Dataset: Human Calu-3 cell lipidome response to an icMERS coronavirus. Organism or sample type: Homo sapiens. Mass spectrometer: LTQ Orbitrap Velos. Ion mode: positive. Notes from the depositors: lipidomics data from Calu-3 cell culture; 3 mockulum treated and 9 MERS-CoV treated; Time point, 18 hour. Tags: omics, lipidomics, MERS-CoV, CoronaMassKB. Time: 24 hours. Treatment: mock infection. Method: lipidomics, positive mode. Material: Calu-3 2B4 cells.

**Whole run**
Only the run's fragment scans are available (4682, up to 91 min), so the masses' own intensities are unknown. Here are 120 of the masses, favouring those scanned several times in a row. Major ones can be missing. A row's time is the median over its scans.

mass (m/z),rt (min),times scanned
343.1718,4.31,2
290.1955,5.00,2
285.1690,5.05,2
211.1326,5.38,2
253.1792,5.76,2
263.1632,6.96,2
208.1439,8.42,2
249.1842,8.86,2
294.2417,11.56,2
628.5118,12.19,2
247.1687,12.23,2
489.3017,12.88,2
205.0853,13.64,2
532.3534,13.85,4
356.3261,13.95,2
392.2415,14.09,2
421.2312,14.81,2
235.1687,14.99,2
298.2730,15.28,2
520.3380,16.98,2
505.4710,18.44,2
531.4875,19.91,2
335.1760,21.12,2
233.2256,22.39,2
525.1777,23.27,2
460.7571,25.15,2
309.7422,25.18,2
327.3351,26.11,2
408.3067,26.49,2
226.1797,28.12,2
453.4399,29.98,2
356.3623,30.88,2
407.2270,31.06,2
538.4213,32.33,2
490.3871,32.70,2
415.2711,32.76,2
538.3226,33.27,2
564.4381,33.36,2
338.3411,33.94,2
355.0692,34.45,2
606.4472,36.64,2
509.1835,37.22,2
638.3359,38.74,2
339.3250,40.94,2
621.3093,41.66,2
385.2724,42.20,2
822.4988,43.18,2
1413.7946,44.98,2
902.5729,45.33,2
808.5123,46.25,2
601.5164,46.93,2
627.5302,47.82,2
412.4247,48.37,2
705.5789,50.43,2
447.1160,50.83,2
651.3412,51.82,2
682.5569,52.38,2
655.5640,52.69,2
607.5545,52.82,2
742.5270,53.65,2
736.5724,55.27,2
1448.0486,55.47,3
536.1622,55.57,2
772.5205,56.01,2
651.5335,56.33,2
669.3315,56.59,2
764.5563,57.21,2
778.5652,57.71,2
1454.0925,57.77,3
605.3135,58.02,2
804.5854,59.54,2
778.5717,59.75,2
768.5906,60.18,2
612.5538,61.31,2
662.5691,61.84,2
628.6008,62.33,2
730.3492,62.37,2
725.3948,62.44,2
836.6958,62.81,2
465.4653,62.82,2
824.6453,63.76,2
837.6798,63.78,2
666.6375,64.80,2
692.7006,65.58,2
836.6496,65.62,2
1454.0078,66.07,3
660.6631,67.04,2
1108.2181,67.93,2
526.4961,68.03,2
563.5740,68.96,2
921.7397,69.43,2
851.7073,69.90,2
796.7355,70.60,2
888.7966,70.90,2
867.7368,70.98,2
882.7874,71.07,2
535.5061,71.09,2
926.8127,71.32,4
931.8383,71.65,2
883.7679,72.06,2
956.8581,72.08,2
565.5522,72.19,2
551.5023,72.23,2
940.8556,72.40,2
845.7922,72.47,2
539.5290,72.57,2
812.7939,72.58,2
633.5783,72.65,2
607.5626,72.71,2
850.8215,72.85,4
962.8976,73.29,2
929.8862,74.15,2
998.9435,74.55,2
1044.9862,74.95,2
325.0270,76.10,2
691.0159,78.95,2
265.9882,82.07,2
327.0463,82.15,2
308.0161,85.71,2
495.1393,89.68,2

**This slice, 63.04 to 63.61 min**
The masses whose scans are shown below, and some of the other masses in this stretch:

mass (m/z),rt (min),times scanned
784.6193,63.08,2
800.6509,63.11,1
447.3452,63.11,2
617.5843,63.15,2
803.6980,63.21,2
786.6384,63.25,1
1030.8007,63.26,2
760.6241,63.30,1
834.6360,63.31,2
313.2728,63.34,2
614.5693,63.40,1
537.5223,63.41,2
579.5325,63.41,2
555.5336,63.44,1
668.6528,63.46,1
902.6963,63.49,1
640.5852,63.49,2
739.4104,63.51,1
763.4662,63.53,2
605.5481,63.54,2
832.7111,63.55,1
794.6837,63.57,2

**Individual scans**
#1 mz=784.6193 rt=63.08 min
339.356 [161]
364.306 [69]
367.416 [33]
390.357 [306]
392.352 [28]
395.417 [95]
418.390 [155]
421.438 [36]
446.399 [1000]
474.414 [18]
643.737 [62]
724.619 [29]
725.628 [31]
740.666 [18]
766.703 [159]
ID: Ion formula probably C45H87NO7P+.
Peaks:
446.399 C29H52NO2+
418.390 C24H52NO4+
390.357 C22H48NO4+

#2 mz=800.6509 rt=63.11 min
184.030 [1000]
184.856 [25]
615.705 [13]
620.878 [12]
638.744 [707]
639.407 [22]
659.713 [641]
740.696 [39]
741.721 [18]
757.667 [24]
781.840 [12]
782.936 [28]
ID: Ion formula probably C46H91NO7P+. A better scan would help confirm this. Much of the strong signal is not assigned to this ion.

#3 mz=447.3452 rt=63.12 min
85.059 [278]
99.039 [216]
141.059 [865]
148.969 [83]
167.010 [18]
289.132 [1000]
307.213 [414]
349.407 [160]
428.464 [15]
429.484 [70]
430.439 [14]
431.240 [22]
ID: Ion formula probably C28H47O4+. A better scan would help confirm this. Much of the strong signal is not assigned to this ion.

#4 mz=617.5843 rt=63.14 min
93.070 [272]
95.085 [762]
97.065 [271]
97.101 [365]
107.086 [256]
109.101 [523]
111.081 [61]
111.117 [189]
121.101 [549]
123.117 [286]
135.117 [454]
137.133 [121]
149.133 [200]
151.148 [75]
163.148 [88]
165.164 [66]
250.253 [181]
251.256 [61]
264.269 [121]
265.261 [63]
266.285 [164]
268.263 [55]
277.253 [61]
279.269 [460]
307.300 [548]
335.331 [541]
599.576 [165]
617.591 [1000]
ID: Ion formula probably C41H77O3+. A better scan would help confirm this.
Peaks:
617.591 precursor
599.576 C41H75O2+ loss of H2O
335.331 C23H43O+
307.300 C21H39O+
279.269 C19H35O+
277.253 C19H33O+
165.164 C12H21+
163.148 C12H19+
151.148 C11H19+
149.133 C11H17+
137.133 C10H17+
135.117 C10H15+
123.117 C9H15+
121.101 C9H13+
111.117 C8H15+
111.081 C7H11O+
109.101 C8H13+
107.086 C8H11+
97.101 C7H13+
97.065 C6H9O+
95.085 C7H11+
93.070 C7H9+

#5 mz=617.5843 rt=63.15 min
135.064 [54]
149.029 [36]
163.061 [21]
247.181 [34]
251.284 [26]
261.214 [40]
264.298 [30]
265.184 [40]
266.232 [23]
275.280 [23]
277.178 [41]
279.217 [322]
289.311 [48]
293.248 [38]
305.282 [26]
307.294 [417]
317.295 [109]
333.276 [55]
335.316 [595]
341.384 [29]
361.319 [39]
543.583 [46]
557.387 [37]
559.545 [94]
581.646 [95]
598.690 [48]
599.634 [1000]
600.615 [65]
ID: Ion formula probably C41H77O3+. A better scan would help confirm this. Much of the strong signal is not assigned to this ion.

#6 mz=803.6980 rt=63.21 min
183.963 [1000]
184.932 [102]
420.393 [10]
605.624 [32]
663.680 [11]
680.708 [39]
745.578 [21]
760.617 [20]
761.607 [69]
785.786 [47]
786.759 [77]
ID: Composition C46H96N2O6P+; not identified further. A better scan would help confirm this. Much of the strong signal is not assigned to this ion.

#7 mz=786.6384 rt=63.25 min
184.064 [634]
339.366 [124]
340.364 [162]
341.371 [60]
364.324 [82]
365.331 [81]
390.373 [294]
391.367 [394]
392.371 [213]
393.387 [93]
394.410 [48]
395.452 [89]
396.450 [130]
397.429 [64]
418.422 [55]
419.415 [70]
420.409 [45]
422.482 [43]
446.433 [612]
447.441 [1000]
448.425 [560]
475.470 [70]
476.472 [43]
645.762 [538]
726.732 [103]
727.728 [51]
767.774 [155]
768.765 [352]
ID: Ion formula probably C45H89NO7P+. A better scan would help confirm this.

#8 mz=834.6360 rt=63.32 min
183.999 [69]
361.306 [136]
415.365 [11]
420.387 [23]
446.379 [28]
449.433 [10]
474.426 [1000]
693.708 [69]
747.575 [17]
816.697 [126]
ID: Ion formula probably C49H89NO7P+.

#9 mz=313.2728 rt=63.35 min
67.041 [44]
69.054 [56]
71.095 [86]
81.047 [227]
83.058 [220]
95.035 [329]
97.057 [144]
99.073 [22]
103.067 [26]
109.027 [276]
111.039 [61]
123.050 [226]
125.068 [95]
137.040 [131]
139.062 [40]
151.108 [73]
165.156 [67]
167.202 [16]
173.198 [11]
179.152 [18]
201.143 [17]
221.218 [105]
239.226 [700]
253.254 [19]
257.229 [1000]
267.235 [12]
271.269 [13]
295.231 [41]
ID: Ion formula probably C19H37O3+. A better scan would help confirm this. Much of the strong signal is not assigned to this ion.

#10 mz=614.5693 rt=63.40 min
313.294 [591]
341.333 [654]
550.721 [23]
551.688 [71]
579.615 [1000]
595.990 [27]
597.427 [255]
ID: Ion formula probably C37H76NO5+. A better scan would help confirm this. Much of the strong signal is not assigned to this ion.

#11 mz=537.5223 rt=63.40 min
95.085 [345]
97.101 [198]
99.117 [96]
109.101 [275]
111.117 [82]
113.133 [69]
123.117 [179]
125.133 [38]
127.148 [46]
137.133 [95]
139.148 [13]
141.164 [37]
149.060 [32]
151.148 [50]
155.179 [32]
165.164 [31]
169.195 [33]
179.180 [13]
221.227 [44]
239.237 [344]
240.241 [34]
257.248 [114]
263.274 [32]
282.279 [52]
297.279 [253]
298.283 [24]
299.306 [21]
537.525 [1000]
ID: Ion formula probably C35H69O3+. Another ion of the same compound would help confirm this.
Peaks:
537.525 precursor
297.279 C19H37O2+
263.274 C19H35+
257.248 C16H33O2+
239.237 C16H31O+
221.227 C16H29+
169.195 C12H25+
165.164 C12H21+
155.179 C11H23+
151.148 C11H19+
141.164 C10H21+
137.133 C10H17+
127.148 C9H19+
125.133 C9H17+
123.117 C9H15+
113.133 C8H17+
111.117 C8H15+
109.101 C8H13+
99.117 C7H15+
97.101 C7H13+
95.085 C7H11+

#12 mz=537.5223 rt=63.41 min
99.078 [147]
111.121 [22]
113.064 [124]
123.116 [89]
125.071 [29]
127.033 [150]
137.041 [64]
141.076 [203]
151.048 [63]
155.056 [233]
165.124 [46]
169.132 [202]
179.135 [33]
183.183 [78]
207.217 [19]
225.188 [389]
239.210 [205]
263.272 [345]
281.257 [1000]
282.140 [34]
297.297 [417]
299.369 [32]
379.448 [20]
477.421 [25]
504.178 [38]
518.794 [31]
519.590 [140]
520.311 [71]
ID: Ion formula probably C35H69O3+. Another ion of the same compound would help confirm this. Much of the strong signal is not assigned to this ion.

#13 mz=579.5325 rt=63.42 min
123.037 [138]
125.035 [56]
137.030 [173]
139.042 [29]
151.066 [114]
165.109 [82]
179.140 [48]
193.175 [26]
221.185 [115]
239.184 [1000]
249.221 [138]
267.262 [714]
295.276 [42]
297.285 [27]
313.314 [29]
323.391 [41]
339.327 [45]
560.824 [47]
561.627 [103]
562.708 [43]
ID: Composition C37H71O4+; not identified further. A better scan would help confirm this.

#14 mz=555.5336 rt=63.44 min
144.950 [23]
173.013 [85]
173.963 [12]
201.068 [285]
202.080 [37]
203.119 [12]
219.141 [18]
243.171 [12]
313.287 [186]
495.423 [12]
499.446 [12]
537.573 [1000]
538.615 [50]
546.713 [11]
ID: Ion formula probably C35H71O4+. A better scan would help confirm this.

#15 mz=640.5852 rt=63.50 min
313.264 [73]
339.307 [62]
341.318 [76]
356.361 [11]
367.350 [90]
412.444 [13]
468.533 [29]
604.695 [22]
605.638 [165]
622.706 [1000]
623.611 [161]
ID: Ion formula probably C39H78NO5+. Much of the strong signal is not assigned to this ion.

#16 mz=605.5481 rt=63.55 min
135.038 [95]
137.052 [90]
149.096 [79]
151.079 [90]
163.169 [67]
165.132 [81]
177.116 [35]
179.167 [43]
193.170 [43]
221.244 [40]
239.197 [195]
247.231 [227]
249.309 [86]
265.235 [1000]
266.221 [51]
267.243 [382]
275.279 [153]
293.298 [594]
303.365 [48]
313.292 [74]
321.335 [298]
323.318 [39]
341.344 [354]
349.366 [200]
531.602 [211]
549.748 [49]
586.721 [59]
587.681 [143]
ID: Composition C39H73O4+; not identified further. A better scan would help confirm this.

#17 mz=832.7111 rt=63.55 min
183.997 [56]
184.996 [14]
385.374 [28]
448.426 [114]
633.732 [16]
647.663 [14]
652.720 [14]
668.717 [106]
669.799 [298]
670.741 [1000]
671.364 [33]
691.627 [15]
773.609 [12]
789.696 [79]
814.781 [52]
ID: Ion formula probably C48H96NO9+. The selected precursor is its M+2 isotope peak.

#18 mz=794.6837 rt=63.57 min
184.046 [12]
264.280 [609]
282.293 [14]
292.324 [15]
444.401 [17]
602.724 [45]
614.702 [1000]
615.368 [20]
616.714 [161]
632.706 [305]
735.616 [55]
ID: Composition C48H92NO7+; not identified further. A better scan would help confirm this. Much of the strong signal is not assigned to this ion.

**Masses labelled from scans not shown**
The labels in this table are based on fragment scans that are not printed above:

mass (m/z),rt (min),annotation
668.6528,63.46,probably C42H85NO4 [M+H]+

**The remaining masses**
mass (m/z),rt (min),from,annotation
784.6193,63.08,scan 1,tentatively C45H87NO7P+
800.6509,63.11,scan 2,tentatively C46H91NO7P+ (the spectrum may be mixed)
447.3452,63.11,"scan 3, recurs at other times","tentatively C28H47O4+ (the spectrum may be mixed) (perhaps background, or a peak's tail)"
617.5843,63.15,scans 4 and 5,tentatively C41H77O3+
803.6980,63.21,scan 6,probably C46H96N2O6P+ (the spectrum may be mixed)
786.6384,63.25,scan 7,tentatively C45H89NO7P+
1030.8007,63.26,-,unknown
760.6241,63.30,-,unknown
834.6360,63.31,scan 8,tentatively C49H89NO7P+
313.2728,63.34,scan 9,tentatively C19H37O3+ (the spectrum may be mixed)
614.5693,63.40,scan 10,tentatively C37H76NO5+ (the spectrum may be mixed)
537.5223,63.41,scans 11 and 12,tentatively C35H69O3+
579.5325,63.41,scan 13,probably C37H71O4+
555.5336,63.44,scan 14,tentatively C35H71O4+
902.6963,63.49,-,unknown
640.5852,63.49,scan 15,tentatively C39H78NO5+ (the spectrum may be mixed)
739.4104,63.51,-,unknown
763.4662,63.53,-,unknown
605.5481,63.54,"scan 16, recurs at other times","probably C39H73O4+ (perhaps background, or a peak's tail)"
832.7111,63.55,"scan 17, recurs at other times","perhaps an isotope peak of C48H96NO9+ (perhaps background, or a peak's tail)"
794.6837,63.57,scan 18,probably C48H92NO7+ (the spectrum may be mixed)